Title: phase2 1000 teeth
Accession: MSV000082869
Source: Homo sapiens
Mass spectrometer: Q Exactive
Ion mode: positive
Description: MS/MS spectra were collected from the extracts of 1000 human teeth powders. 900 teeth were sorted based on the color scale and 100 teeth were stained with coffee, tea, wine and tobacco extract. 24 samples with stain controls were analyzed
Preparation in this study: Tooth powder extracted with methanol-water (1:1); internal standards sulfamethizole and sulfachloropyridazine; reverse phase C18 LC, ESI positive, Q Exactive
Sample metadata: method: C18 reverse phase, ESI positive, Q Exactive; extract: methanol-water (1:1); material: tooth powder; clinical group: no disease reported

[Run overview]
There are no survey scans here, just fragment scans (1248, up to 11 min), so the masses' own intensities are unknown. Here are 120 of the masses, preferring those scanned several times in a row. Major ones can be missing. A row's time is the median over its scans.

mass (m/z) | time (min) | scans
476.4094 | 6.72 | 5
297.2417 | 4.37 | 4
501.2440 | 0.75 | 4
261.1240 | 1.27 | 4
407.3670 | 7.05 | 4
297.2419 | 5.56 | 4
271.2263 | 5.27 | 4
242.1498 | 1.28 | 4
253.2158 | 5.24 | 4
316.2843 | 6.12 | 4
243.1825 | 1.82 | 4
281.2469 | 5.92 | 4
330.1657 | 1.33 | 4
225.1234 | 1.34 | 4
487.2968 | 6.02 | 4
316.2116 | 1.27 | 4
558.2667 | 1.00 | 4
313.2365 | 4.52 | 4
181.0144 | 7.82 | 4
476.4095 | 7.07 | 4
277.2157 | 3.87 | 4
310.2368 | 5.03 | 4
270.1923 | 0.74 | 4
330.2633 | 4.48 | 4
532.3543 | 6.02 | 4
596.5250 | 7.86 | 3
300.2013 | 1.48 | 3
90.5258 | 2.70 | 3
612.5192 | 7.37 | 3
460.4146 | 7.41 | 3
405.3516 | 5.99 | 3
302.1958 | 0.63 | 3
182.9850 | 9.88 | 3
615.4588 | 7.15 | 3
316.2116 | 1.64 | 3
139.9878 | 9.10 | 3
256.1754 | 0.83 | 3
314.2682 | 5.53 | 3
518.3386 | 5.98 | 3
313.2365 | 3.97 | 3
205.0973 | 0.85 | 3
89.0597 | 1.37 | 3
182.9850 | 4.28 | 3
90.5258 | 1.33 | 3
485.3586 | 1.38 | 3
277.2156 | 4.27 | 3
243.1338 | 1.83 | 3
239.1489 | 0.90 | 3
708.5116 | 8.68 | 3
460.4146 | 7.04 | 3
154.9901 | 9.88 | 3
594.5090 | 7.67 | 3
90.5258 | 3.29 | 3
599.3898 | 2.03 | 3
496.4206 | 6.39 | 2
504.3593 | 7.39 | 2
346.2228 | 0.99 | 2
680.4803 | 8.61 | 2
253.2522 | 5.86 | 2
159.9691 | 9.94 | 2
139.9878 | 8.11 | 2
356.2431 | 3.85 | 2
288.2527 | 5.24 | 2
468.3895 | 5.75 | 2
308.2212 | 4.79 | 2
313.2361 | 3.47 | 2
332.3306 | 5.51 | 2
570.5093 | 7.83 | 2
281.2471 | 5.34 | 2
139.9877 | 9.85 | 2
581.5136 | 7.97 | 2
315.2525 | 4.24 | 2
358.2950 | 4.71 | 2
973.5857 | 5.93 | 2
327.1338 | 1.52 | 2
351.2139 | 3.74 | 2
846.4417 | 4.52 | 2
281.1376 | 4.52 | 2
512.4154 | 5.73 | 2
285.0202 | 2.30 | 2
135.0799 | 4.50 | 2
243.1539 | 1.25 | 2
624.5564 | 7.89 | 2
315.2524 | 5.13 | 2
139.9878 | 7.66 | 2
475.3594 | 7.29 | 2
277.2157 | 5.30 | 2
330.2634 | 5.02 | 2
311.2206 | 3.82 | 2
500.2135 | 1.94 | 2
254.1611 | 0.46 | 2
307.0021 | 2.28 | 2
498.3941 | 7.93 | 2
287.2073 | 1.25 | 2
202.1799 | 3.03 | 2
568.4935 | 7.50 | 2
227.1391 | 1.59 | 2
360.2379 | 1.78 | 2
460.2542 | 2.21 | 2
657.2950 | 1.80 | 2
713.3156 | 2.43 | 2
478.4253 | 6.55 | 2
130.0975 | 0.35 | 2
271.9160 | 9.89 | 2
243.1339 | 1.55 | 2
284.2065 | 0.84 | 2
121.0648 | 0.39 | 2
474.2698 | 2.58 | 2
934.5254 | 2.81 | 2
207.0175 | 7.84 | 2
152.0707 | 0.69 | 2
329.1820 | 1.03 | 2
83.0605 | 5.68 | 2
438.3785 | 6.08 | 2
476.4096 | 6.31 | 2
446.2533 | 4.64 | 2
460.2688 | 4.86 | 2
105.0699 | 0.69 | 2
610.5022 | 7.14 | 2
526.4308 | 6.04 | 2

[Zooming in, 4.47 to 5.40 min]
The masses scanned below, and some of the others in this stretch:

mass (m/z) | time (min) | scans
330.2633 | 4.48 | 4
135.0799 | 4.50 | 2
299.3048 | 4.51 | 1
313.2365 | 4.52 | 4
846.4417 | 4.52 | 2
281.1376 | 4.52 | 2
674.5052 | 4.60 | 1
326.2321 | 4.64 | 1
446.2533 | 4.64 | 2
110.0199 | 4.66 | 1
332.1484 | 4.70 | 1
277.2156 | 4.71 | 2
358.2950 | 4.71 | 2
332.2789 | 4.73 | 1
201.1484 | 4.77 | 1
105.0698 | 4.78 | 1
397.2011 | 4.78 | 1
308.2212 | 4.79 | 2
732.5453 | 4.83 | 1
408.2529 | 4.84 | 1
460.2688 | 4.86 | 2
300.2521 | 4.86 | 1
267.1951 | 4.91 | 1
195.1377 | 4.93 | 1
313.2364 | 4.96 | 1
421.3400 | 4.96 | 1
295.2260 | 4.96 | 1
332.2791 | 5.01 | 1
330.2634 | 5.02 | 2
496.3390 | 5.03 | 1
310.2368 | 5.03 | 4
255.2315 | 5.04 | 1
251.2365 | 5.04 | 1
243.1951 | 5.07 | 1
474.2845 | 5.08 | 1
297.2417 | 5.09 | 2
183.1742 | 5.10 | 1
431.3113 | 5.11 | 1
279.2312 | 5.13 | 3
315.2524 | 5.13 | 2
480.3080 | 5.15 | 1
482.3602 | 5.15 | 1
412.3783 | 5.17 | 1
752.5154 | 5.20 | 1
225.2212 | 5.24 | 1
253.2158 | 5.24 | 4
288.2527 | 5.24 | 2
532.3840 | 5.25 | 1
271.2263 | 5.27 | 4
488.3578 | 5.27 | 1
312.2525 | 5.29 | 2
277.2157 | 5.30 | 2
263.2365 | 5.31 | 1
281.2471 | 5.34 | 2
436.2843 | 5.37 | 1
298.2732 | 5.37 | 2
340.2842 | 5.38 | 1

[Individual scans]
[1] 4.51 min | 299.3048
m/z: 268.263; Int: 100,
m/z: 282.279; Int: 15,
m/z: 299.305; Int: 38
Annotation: [M+H]+ of C18H38N2O; a weak lead is N-[3-(methylamino)propyl]tetradecanamide, CCCCCCCCCCCCCC(=O)NCCCNC or something close to it. Estimated probability 0.66.
Peaks:
  268.263: C17H34NO+ (loss of CH5N)
  282.279: C18H36NO+ (loss of NH3)
  299.305: C18H39N2O+ precursor

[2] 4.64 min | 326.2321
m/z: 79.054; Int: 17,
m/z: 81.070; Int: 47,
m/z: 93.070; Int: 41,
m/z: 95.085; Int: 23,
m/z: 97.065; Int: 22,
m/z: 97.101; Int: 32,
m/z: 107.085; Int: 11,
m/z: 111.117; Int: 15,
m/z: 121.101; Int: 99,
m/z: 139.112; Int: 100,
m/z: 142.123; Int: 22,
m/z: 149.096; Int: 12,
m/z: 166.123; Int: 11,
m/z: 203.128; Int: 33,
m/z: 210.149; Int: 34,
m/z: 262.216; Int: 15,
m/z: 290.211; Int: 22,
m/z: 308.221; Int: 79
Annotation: Likely formula C18H31NO4 ([M+H]+, ion C18H32NO4+). Estimated probability 0.93.
Structure candidates for C18H31NO4 [M+H]+, most likely first:
  CCCCCC(=O)C=CNC(=O)CCCCCCCCC(=O)O (in silico) (0.12)
  none of these (0.88)
Peaks:
  79.054: C6H7+
  81.070: C6H9+
  93.070: C7H9+
  95.085: C7H11+
  97.065: C6H9O+
  97.101: C7H13+
  107.085: C8H11+
  111.117: C8H15+
  121.101: C9H13+
  139.112: C9H15O+ (loss of C9H17NO3)
  142.123: C8H16NO+ (loss of C10H16O3)
  149.096: C10H13O+ (loss of C8H19NO3)
  166.123: C10H16NO+ (loss of C8H16O3)
  203.128: C10H19O4+ (loss of C8H13N)
  210.149: C12H20NO2+ (loss of C6H12O2)
  262.216: C17H28NO+ (loss of CH2O2 + H2O)
  290.211: C18H28NO2+ (loss of 2 H2O)
  308.221: C18H30NO3+ (loss of H2O)

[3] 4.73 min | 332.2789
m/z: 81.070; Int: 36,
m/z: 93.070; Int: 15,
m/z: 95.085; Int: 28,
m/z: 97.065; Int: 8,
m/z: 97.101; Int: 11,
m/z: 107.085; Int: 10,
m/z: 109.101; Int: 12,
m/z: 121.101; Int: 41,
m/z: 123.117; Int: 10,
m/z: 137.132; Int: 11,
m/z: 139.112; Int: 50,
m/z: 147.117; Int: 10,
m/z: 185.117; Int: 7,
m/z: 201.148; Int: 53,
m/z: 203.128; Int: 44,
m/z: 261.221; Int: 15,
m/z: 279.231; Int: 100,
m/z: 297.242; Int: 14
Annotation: Likely formula C18H34O4 ([M+NH4]+, ion C18H38NO4+). Estimated probability 0.93.
Structure candidates for C18H34O4 [M+NH4]+, most likely first:
  CCCCCCC(O)CC(=O)CCCCCCCCC(=O)O (in silico) (0.05)
  8-hydroxy-8-(3-octyloxiran-2-yl)octanoic acid, CCCCCCCCC1OC1C(O)CCCCCCC(=O)O (0.03)
  none of these (0.92)
Peaks:
  81.070: C6H9+
  93.070: C7H9+
  95.085: C7H11+
  97.065: C6H9O+
  97.101: C7H13+
  107.085: C8H11+
  109.101: C8H13+
  121.101: C9H13+
  123.117: C9H15+
  137.132: C10H17+
  139.112: C9H15O+
  147.117: C11H15+
  201.148: C11H21O3+ (loss of C7H17NO)
  203.128: C10H19O4+ (loss of C8H19N)
  261.221: C18H29O+
  279.231: C18H31O2+ (loss of 2 H2O + NH3)
  297.242: C18H33O3+ (loss of H2O + NH3)

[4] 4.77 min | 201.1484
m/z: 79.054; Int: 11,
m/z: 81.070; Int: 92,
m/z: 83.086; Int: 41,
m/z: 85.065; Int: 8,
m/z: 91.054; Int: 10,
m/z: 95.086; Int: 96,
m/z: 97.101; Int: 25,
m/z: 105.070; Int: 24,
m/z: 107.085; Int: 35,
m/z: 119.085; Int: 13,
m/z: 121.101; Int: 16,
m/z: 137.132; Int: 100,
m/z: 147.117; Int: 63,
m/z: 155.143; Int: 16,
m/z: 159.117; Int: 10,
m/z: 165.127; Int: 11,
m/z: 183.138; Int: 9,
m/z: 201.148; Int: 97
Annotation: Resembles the [M+H-H2O]+ spectrum of Brassylic acid (O=C(O)CCCCCCCCCCCC(=O)O, m/z 227.1642); the precursor differs by -C2H2. That gives C11H21O3+. The link is tentative.
Peaks:
  79.054: C6H7+
  81.070: C6H9+ (loss of C5H12O3)
  83.086: C6H11+ (loss of C5H10O3)
  85.065: C5H9O+ (loss of C6H12O2)
  91.054: C7H7+
  95.086: C7H11+ (loss of C4H10O3)
  97.101: C7H13+ (loss of C4H8O3)
  105.070: C8H9+
  107.085: C8H11+
  119.085: C9H11+
  121.101: C9H13+
  137.132: C10H17+ (loss of CH2O2 + H2O)
  147.117: C11H15+ (loss of 3 H2O)
  155.143: C10H19O+ (loss of CH2O2)
  165.127: C11H17O+ (loss of 2 H2O)
  183.138: C11H19O2+ (loss of H2O)
  201.148: C11H21O3+ precursor

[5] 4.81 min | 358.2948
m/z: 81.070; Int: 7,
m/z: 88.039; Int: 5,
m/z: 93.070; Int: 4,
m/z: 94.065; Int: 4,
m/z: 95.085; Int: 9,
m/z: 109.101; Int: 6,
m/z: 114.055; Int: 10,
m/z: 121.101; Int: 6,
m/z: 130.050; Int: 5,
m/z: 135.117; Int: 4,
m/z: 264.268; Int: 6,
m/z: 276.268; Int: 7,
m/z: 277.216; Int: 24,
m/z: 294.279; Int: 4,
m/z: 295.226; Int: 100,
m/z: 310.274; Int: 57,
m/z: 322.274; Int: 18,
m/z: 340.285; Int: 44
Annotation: Ion formula C20H40NO4+; adduct and structure open. Estimated probability 1.00.
Peaks:
  81.070: C6H9+
  88.039: C3H6NO2+
  93.070: C7H9+
  94.065: C6H8N+
  95.085: C7H11+
  109.101: C8H13+
  114.055: C5H8NO2+
  121.101: C9H13+
  130.050: C5H8NO3+
  135.117: C10H15+
  264.268: C18H34N+ (loss of C2H6O4)
  276.268: C19H34N+
  277.216: C18H29O2+
  294.279: C19H36NO+ (loss of CH2O2 + H2O)
  295.226: C18H31O3+
  310.274: C19H36NO2+ (loss of CH4O2)
  322.274: C20H36NO2+ (loss of 2 H2O)
  340.285: C20H38NO3+ (loss of H2O)

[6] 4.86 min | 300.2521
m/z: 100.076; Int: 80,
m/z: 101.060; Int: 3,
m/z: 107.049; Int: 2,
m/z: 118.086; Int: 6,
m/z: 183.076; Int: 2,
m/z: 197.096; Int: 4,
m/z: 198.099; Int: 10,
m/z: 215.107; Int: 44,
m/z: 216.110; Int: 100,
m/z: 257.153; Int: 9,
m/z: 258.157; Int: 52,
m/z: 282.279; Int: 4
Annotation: Low-mass fragments fit 118.086 C5H12NO2+, 100.076 C5H10NO+. Formula: undetermined. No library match.

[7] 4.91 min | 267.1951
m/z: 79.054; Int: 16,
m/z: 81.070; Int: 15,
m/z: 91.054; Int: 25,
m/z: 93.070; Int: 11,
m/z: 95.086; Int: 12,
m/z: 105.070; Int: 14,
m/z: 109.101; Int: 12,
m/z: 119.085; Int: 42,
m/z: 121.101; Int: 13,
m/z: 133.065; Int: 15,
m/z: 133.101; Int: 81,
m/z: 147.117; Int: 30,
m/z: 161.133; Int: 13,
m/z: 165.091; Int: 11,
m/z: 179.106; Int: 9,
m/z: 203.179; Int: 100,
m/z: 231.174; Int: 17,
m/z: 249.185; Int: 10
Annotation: Ion formula C16H27O3+; adduct and structure open. Estimated probability 0.99.
Peaks:
  79.054: C6H7+ (loss of C10H20O3)
  81.070: C6H9+ (loss of C10H18O3)
  91.054: C7H7+ (loss of C9H20O3)
  93.070: C7H9+ (loss of C9H18O3)
  95.086: C7H11+ (loss of C9H16O3)
  105.070: C8H9+ (loss of C8H18O3)
  109.101: C8H13+ (loss of C8H14O3)
  119.085: C9H11+ (loss of C7H16O3)
  121.101: C9H13+ (loss of C7H14O3)
  133.065: C9H9O+
  133.101: C10H13+ (loss of C6H14O3)
  147.117: C11H15+ (loss of C5H12O3)
  161.133: C12H17+ (loss of C4H10O3)
  165.091: C10H13O2+ (loss of C6H14O)
  179.106: C11H15O2+ (loss of C5H12O)
  203.179: C15H23+ (loss of CH2O2 + H2O)
  231.174: C16H23O+ (loss of 2 H2O)
  249.185: C16H25O2+ (loss of H2O)

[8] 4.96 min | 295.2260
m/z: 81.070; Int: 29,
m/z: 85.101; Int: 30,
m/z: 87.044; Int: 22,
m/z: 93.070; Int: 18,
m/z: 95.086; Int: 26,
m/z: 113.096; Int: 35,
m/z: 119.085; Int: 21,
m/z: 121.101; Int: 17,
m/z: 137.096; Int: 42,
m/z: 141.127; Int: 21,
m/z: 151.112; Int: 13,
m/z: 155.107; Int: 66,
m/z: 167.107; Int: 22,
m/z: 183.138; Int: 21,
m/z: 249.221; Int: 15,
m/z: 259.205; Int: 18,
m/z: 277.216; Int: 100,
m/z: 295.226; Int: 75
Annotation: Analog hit: FA 18:2 | [M+H-H2O]+ | delta +31.9898 | +O2. That gives C18H31O3+. The formula is firmer than the structure.
Peaks:
  81.070: C6H9+
  85.101: C6H13+
  87.044: C4H7O2+
  93.070: C7H9+
  95.086: C7H11+
  113.096: C7H13O+ (loss of C11H18O2)
  119.085: C9H11+ (loss of C9H20O3)
  121.101: C9H13+ (loss of C9H18O3)
  137.096: C9H13O+ (loss of C9H18O2)
  141.127: C9H17O+ (loss of C9H14O2)
  151.112: C10H15O+ (loss of C8H16O2)
  155.107: C9H15O2+ (loss of C9H16O)
  167.107: C10H15O2+ (loss of C8H16O)
  183.138: C11H19O2+ (loss of C7H12O)
  277.216: C18H29O2+ (loss of H2O)
  295.226: C18H31O3+ precursor

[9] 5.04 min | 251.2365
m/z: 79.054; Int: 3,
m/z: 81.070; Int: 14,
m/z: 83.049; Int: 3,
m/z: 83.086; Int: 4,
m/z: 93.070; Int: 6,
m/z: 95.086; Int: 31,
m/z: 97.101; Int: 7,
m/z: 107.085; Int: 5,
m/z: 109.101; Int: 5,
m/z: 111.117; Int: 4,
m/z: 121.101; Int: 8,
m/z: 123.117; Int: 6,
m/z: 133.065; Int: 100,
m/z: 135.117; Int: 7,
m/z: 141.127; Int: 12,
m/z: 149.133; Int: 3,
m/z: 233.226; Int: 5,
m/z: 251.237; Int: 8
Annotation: Level 4: C17H31O+.
Peaks:
  81.070: C6H9+ (loss of C11H22O)
  83.086: C6H11+ (loss of C11H20O)
  93.070: C7H9+ (loss of C10H22O)
  95.086: C7H11+ (loss of C10H20O)
  97.101: C7H13+ (loss of C10H18O)
  107.085: C8H11+ (loss of C9H20O)
  109.101: C8H13+ (loss of C9H18O)
  111.117: C8H15+ (loss of C9H16O)
  121.101: C9H13+ (loss of C8H18O)
  123.117: C9H15+ (loss of C8H16O)
  135.117: C10H15+ (loss of C7H16O)
  141.127: C9H17O+ (loss of C8H14)
  233.226: C17H29+ (loss of H2O)
  251.237: C17H31O+ precursor

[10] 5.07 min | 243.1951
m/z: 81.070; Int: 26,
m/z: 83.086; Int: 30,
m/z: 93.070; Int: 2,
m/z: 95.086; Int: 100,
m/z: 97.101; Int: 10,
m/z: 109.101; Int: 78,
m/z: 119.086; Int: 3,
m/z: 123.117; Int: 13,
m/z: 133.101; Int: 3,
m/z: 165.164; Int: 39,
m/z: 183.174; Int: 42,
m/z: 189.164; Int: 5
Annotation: Ion formula C14H27O3+; adduct and structure open. Estimated probability 1.00.
Structure candidates for C14H26O3 [M+H]+, most likely first:
  [(Z)-12-hydroxydodec-9-enyl] acetate, CC(=O)OCCCCCCCCC=CCCO (0.15)
  none of these (0.85)
Peaks:
  81.070: C6H9+ (loss of C8H18O3)
  83.086: C6H11+ (loss of C8H16O3)
  95.086: C7H11+ (loss of C7H16O3)
  97.101: C7H13+ (loss of C7H14O3)
  109.101: C8H13+ (loss of C6H14O3)
  123.117: C9H15+ (loss of C5H12O3)
  165.164: C12H21+ (loss of C2H6O3)
  183.174: C12H23O+ (loss of C2H4O2)
  189.164: C14H21+ (loss of 3 H2O)

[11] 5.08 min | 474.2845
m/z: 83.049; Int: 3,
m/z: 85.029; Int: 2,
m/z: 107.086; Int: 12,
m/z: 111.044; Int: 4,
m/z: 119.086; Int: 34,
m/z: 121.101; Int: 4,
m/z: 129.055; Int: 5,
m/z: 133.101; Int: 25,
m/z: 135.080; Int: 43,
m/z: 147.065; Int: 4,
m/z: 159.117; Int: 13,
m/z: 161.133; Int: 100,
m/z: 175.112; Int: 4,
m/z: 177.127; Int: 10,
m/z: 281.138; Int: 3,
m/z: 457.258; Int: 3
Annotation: Ion formula probably C27H40NO6+. Estimated probability 0.82.
Peaks:
  107.086: C8H11+
  119.086: C9H11+
  129.055: C6H9O3+
  133.101: C10H13+
  135.080: C9H11O+
  159.117: C12H15+
  161.133: C12H17+
  177.127: C12H17O+

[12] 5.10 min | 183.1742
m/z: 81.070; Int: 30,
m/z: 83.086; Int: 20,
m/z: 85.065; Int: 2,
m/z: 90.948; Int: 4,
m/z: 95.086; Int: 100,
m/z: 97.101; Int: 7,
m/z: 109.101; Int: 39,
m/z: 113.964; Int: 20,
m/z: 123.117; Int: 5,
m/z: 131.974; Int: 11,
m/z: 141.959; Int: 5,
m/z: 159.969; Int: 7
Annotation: Ion formula C12H23O+; adduct and structure open. Estimated probability 1.00.
Peaks:
  81.070: C6H9+ (loss of C6H14O)
  83.086: C6H11+ (loss of C6H12O)
  95.086: C7H11+ (loss of C5H12O)
  97.101: C7H13+ (loss of C5H10O)
  109.101: C8H13+ (loss of C4H10O)
  123.117: C9H15+ (loss of C3H8O)

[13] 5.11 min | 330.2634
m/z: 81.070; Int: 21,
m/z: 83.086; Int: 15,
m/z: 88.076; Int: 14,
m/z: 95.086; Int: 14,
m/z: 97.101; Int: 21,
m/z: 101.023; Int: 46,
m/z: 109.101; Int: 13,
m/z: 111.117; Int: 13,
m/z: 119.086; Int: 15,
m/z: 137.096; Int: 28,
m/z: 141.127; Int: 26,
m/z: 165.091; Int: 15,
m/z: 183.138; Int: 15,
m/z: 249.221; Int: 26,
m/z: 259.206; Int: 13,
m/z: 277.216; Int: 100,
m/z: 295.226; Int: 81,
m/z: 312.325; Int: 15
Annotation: Ion formula C18H36NO4+; adduct and structure open. Estimated probability 1.00.
Peaks:
  81.070: C6H9+
  83.086: C6H11+
  95.086: C7H11+
  97.101: C7H13+
  101.023: C4H5O3+
  109.101: C8H13+
  111.117: C8H15+
  119.086: C9H11+
  137.096: C9H13O+
  141.127: C9H17O+ (loss of C9H19NO3)
  165.091: C10H13O2+
  183.138: C11H19O2+ (loss of C7H17NO2)
  249.221: C17H29O+
  259.206: C18H27O+
  277.216: C18H29O2+ (loss of 2 H2O + NH3)
  295.226: C18H31O3+ (loss of H2O + NH3)

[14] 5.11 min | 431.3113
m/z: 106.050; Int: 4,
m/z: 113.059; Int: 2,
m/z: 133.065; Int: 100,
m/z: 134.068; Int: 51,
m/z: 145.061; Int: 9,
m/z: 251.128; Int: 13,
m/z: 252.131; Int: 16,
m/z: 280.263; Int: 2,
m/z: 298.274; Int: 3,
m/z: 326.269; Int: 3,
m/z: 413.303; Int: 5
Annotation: Likely formula C22H42N2O6 ([M+H]+, ion C22H43N2O6+). Estimated probability 1.00. Class: Carboxylic acids and derivatives.
Structure candidates for C22H42N2O6 [M+H]+, most likely first:
  N-3-hydroxy-13-methyl-hexadecanoyl glycyl-serine, CC(C)CCCCCCCCCCCC(O)CC(=O)NCC(=O)NC(CO)C(=O)O (0.18)
  CCCCCCCCCCCCCCC(O)CC(=O)NCC(=O)NC(CO)C(=O)O (in silico) (0.06)
  none of these (0.76)
Peaks:
  106.050: C3H8NO3+
  133.065: C9H9O+
  145.061: C5H9N2O3+

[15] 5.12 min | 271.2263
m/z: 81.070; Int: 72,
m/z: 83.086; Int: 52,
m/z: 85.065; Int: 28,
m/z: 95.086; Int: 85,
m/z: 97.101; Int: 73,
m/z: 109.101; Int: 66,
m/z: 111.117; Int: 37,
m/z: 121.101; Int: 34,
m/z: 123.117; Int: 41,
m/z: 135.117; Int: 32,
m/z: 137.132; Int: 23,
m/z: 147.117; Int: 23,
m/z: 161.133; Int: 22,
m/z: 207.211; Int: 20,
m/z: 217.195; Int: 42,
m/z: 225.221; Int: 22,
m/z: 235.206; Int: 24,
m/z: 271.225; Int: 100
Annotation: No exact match. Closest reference: 12-Hydroxy lauric acid, O=C(O)CCCCCCCCCCCO ([M+H]+ 217.1798), shifted by +54.0470 (+C4H6). Formula C16H30O3, [M+H]+. The formula is firmer than the structure.
Peaks:
  81.070: C6H9+ (loss of C10H22O3)
  83.086: C6H11+ (loss of C10H20O3)
  85.065: C5H9O+ (loss of C11H22O2)
  95.086: C7H11+ (loss of C9H20O3)
  97.101: C7H13+ (loss of C9H18O3)
  109.101: C8H13+ (loss of C8H18O3)
  111.117: C8H15+ (loss of C8H16O3)
  121.101: C9H13+
  123.117: C9H15+ (loss of C7H16O3)
  135.117: C10H15+
  137.132: C10H17+ (loss of C6H14O3)
  147.117: C11H15+
  217.195: C16H25+ (loss of 3 H2O)
  235.206: C16H27O+ (loss of 2 H2O)
  271.225: C16H31O3+ precursor

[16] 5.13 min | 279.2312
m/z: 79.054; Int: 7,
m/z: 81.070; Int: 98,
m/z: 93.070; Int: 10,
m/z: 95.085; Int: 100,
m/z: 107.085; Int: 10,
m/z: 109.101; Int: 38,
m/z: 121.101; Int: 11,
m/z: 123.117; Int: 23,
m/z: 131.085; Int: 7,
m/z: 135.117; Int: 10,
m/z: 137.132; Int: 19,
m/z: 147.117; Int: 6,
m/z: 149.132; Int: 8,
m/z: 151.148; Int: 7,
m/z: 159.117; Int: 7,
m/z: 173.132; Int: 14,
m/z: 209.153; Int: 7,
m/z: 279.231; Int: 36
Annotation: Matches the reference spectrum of FA 18:3: C18H30O2, ion [M+H]+. The chain is known only by its carbons and double bonds. Class: fatty acid.
Peaks:
  79.054: C6H7+
  81.070: C6H9+ (loss of C12H22O2)
  93.070: C7H9+ (loss of C11H22O2)
  95.085: C7H11+ (loss of C11H20O2)
  107.085: C8H11+ (loss of C10H20O2)
  109.101: C8H13+ (loss of C10H18O2)
  121.101: C9H13+ (loss of C9H18O2)
  123.117: C9H15+ (loss of C9H16O2)
  131.085: C10H11+
  135.117: C10H15+ (loss of C8H16O2)
  137.132: C10H17+ (loss of C8H14O2)
  147.117: C11H15+ (loss of C7H16O2)
  149.132: C11H17+ (loss of C7H14O2)
  151.148: C11H19+ (loss of C7H12O2)
  209.153: C13H21O2+ (loss of C5H10)
  279.231: C18H31O2+ precursor

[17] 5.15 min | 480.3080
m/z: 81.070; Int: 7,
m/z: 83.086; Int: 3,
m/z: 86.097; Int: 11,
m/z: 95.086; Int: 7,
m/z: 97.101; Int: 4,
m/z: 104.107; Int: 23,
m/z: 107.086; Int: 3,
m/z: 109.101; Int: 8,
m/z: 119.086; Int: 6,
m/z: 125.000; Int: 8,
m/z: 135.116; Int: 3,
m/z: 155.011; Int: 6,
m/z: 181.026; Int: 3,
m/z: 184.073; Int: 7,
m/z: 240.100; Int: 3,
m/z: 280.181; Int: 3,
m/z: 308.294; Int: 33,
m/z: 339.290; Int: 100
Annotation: Ion formula C23H47NO7P+; adduct and structure open. Estimated probability 1.00. Class: Glycerophospholipids.
Peaks:
  81.070: C6H9+
  86.097: C5H12N+
  95.086: C7H11+
  104.107: C5H14NO+
  109.101: C8H13+
  119.086: C9H11+
  125.000: C2H6O4P+
  155.011: C3H8O5P+
  184.073: C5H15NO4P+
  308.294: C20H38NO+ (loss of C3H9O6P)
  339.290: C21H39O3+ (loss of C2H8NO4P)

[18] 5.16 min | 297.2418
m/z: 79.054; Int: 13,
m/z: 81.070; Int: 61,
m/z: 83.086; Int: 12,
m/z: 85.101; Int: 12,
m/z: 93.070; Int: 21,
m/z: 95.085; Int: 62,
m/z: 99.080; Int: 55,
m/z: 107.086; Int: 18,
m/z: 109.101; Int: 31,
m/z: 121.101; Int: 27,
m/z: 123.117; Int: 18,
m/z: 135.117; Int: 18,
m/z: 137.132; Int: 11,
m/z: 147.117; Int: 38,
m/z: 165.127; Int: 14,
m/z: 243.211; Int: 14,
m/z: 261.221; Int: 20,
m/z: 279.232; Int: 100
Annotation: Ion formula C18H33O3+; adduct and structure open. Estimated probability 1.00.
Peaks:
  79.054: C6H7+
  81.070: C6H9+
  83.086: C6H11+
  85.101: C6H13+
  93.070: C7H9+
  95.085: C7H11+
  99.080: C6H11O+ (loss of C12H22O2)
  107.086: C8H11+ (loss of C10H22O3)
  109.101: C8H13+ (loss of C10H20O3)
  121.101: C9H13+ (loss of C9H20O3)
  123.117: C9H15+ (loss of C9H18O3)
  135.117: C10H15+ (loss of C8H18O3)
  137.132: C10H17+ (loss of C8H16O3)
  147.117: C11H15+
  165.127: C11H17O+ (loss of C7H16O2)
  243.211: C18H27+ (loss of 3 H2O)
  261.221: C18H29O+ (loss of 2 H2O)
  279.232: C18H31O2+ (loss of H2O)

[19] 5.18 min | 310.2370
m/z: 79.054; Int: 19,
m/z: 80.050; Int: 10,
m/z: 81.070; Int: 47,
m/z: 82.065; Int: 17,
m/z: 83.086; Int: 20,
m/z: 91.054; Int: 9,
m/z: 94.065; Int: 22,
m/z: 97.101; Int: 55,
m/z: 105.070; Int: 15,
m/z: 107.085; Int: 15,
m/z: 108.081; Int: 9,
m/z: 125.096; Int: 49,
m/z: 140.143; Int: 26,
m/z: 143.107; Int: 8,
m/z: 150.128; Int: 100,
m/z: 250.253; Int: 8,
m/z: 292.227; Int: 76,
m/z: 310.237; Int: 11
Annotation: Ion formula C18H32NO3+; adduct and structure open. Estimated probability 1.00.
Peaks:
  79.054: C6H7+
  80.050: C5H6N+
  81.070: C6H9+
  82.065: C5H8N+
  83.086: C6H11+
  91.054: C7H7+
  94.065: C6H8N+
  97.101: C7H13+
  105.070: C8H9+
  107.085: C8H11+
  108.081: C7H10N+
  125.096: C8H13O+ (loss of C10H19NO2)
  140.143: C9H18N+ (loss of C9H14O3)
  143.107: C8H15O2+ (loss of C10H17NO)
  150.128: C10H16N+ (loss of C8H16O3)
  292.227: C18H30NO2+ (loss of H2O)
  310.237: C18H32NO3+ precursor

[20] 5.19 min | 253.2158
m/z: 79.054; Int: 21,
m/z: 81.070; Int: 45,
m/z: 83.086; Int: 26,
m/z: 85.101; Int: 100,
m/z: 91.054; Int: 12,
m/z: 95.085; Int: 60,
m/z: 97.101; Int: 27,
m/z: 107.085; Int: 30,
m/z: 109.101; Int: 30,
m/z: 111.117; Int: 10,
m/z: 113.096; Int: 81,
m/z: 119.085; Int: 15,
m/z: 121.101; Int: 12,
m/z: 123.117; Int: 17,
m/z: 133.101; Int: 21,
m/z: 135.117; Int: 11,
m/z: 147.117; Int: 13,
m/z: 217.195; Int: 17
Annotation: Appears at about the same time as scan 15, and the two masses fit one molecule, C16H30O3, as [M+H]+ there and [M+H-H2O]+ here. Tentatively 10-keto palmitic acid, CCCCCCC(=O)CCCCCCCCC(=O)O (C16H30O3, [M+H-H2O]+). Estimated probability 0.56.
Structure candidates for C16H30O3 [M+H-H2O]+, most likely first:
  10-keto palmitic acid, CCCCCCC(=O)CCCCCCCCC(=O)O (0.56)
  none of these (0.44)
Peaks:
  79.054: C6H7+ (loss of C10H22O2)
  81.070: C6H9+ (loss of C10H20O2)
  83.086: C6H11+ (loss of C10H18O2)
  85.101: C6H13+ (loss of C10H16O2)
  91.054: C7H7+
  95.085: C7H11+ (loss of C9H18O2)
  97.101: C7H13+ (loss of C9H16O2)
  107.085: C8H11+ (loss of C8H18O2)
  109.101: C8H13+ (loss of C8H16O2)
  111.117: C8H15+ (loss of C8H14O2)
  113.096: C7H13O+ (loss of C9H16O)
  119.085: C9H11+
  121.101: C9H13+ (loss of C7H16O2)
  123.117: C9H15+ (loss of C7H14O2)
  133.101: C10H13+
  135.117: C10H15+ (loss of C6H14O2)
  217.195: C16H25+ (loss of 2 H2O)

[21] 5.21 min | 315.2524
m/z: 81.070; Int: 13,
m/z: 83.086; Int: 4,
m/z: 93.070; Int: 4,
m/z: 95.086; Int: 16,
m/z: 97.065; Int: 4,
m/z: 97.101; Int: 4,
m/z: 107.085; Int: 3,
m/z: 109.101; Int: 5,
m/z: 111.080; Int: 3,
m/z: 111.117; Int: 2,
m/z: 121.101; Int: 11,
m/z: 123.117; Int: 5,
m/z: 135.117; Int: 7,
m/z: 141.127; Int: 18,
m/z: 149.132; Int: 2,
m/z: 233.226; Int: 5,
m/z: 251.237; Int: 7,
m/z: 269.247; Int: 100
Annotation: Likely formula C18H34O4 ([M+H]+, ion C18H35O4+). Estimated probability 0.90.
Peaks:
  81.070: C6H9+
  83.086: C6H11+
  93.070: C7H9+
  95.086: C7H11+
  97.101: C7H13+
  109.101: C8H13+
  121.101: C9H13+
  123.117: C9H15+ (loss of C9H20O4)
  135.117: C10H15+
  141.127: C9H17O+ (loss of C9H18O3)
  233.226: C17H29+
  251.237: C17H31O+ (loss of CH2O2 + H2O)
  269.247: C17H33O2+ (loss of CH2O2)

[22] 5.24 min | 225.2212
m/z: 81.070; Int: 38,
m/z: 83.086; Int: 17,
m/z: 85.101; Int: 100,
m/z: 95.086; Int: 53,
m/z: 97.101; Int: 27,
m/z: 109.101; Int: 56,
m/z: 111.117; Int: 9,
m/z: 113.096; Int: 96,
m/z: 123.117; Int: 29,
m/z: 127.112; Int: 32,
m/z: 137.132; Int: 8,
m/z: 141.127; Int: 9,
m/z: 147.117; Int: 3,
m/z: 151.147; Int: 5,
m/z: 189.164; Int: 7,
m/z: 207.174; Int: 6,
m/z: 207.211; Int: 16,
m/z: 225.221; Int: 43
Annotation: Ion formula C15H29O+; adduct and structure open. Estimated probability 0.99.
Peaks:
  81.070: C6H9+ (loss of C9H20O)
  83.086: C6H11+ (loss of C9H18O)
  85.101: C6H13+ (loss of C9H16O)
  95.086: C7H11+ (loss of C8H18O)
  97.101: C7H13+ (loss of C8H16O)
  109.101: C8H13+ (loss of C7H16O)
  111.117: C8H15+ (loss of C7H14O)
  113.096: C7H13O+ (loss of C8H16)
  123.117: C9H15+ (loss of C6H14O)
  127.112: C8H15O+ (loss of C7H14)
  137.132: C10H17+ (loss of C5H12O)
  141.127: C9H17O+ (loss of C6H12)
  151.147: C11H19+ (loss of C4H10O)
  207.211: C15H27+ (loss of H2O)
  225.221: C15H29O+ precursor

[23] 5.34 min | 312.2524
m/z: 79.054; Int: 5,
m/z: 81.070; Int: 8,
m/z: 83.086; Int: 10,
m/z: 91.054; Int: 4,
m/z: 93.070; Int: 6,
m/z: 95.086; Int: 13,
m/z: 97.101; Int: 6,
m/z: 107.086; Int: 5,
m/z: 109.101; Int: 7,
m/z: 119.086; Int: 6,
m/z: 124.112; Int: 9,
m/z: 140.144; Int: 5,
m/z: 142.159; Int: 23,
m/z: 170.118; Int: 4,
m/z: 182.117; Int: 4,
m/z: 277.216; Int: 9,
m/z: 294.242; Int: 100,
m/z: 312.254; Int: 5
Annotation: Ion formula C18H34NO3+; adduct and structure open. Estimated probability 0.99.
Peaks:
  79.054: C6H7+
  81.070: C6H9+
  83.086: C6H11+
  91.054: C7H7+
  93.070: C7H9+
  95.086: C7H11+
  97.101: C7H13+
  107.086: C8H11+
  109.101: C8H13+
  119.086: C9H11+
  124.112: C8H14N+ (loss of C10H20O3)
  140.144: C9H18N+ (loss of C9H16O3)
  142.159: C9H20N+ (loss of C9H14O3)
  170.118: C9H16NO2+ (loss of C9H18O)
  277.216: C18H29O2+ (loss of H2O + NH3)
  294.242: C18H32NO2+ (loss of H2O)
  312.254: C18H34NO3+ precursor

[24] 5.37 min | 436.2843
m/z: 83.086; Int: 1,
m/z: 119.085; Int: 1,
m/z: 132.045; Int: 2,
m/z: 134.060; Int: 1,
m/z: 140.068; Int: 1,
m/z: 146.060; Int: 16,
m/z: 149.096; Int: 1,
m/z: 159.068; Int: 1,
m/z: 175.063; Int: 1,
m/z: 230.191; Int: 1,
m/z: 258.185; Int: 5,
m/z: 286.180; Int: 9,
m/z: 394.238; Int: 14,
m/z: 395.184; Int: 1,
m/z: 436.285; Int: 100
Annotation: Ion formula C28H38NO3+; adduct and structure open. Estimated probability 0.99.
Peaks:
  83.086: C6H11+
  119.085: C9H11+
  132.045: C8H6NO+
  134.060: C8H8NO+
  146.060: C9H8NO+
  230.191: C16H24N+
  258.185: C17H24NO+ (loss of C11H14O2)
  286.180: C18H24NO2+ (loss of C10H14O)
  394.238: C25H32NO3+ (loss of C3H6)
  436.285: C28H38NO3+ precursor

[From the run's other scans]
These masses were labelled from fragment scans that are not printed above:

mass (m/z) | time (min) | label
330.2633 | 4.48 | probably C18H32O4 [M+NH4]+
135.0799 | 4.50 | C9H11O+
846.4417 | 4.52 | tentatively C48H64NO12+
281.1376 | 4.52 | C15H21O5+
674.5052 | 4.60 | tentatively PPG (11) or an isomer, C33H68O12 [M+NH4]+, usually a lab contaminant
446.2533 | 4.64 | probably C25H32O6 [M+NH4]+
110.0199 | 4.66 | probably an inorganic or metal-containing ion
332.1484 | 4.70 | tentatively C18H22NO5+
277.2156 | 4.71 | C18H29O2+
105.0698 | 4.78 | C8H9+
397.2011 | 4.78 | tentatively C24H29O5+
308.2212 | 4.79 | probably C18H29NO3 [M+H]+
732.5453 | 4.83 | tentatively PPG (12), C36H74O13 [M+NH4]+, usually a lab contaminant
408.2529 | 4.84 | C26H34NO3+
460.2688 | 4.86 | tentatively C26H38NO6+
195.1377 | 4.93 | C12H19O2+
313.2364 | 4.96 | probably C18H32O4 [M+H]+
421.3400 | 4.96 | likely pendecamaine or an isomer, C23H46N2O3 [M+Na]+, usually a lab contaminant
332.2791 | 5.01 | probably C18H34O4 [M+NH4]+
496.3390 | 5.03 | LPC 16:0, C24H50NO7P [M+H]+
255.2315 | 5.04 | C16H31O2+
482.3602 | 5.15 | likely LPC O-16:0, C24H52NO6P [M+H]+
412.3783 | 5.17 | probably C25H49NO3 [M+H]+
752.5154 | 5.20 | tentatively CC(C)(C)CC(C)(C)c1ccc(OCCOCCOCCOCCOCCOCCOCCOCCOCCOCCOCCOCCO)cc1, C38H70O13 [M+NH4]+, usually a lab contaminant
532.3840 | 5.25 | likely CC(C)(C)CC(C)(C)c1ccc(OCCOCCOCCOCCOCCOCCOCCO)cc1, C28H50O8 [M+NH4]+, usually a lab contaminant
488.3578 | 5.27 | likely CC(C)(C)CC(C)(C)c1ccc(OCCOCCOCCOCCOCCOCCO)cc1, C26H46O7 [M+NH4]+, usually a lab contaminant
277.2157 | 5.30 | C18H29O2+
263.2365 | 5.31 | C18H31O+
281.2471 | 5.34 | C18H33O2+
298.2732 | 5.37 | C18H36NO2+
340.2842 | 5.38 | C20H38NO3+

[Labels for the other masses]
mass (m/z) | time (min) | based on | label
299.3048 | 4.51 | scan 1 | tentatively N-[3-(methylamino)propyl]tetradecanamide or an isomer, C18H38N2O [M+H]+, usually a lab contaminant
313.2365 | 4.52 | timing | probably [M+H]+ of the molecule that gives 330.2633 (C18H32O4)
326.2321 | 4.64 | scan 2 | probably C18H31NO4 [M+H]+
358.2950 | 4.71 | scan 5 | C20H40NO4+
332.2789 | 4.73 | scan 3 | probably C18H34O4 [M+NH4]+
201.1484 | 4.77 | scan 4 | C11H21O3+
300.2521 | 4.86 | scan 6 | no label
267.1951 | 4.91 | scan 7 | C16H27O3+
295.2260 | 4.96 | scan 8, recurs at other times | C18H31O3+ (perhaps background, or a peak's tail)
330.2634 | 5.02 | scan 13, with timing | probably [M+NH4]+ of the molecule that gives 313.2364 (C18H32O4)
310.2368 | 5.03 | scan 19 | C18H32NO3+
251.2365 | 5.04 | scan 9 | C17H31O+
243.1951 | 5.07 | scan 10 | C14H27O3+
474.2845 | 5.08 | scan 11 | tentatively C27H40NO6+
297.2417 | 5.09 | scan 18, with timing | probably [M+H-H2O]+ of the molecule that gives 315.2524 (C18H34O4)
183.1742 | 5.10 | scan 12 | C12H23O+
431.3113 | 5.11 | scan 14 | probably C22H42N2O6 [M+H]+
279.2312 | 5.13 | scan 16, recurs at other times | putatively FA 18:3, C18H30O2 [M+H]+ (perhaps background, or a peak's tail)
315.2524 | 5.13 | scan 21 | probably C18H34O4 [M+H]+
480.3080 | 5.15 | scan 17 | C23H47NO7P+
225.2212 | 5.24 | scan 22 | C15H29O+
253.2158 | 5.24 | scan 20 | tentatively 10-keto palmitic acid, C16H30O3 [M+H-H2O]+
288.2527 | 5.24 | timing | probably [M+NH4]+ of the molecule that gives 253.2158 (tentatively 10-keto palmitic acid)
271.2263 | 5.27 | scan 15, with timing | probably [M+H]+ of the molecule that gives 253.2158 (tentatively 10-keto palmitic acid)
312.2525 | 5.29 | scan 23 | C18H34NO3+
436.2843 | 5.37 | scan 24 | C28H38NO3+

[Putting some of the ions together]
- At 4.48 min, 2 masses probably come from one molecule, C18H32O4: 330.2633 [M+NH4]+ and 313.2365 [M+H]+.
- At 4.96 min, 2 masses probably come from one molecule, C18H32O4: 313.2364 [M+H]+ and 330.2634 [M+NH4]+.
- At 5.13 min, 2 masses probably come from one molecule, C18H34O4: 315.2524 [M+H]+ and 297.2417 [M+H-H2O]+.
- At 5.24 min, 3 masses probably come from one molecule, tentatively 10-keto palmitic acid (C16H30O3): 253.2158 [M+H-H2O]+, 271.2263 [M+H]+ and 288.2527 [M+NH4]+.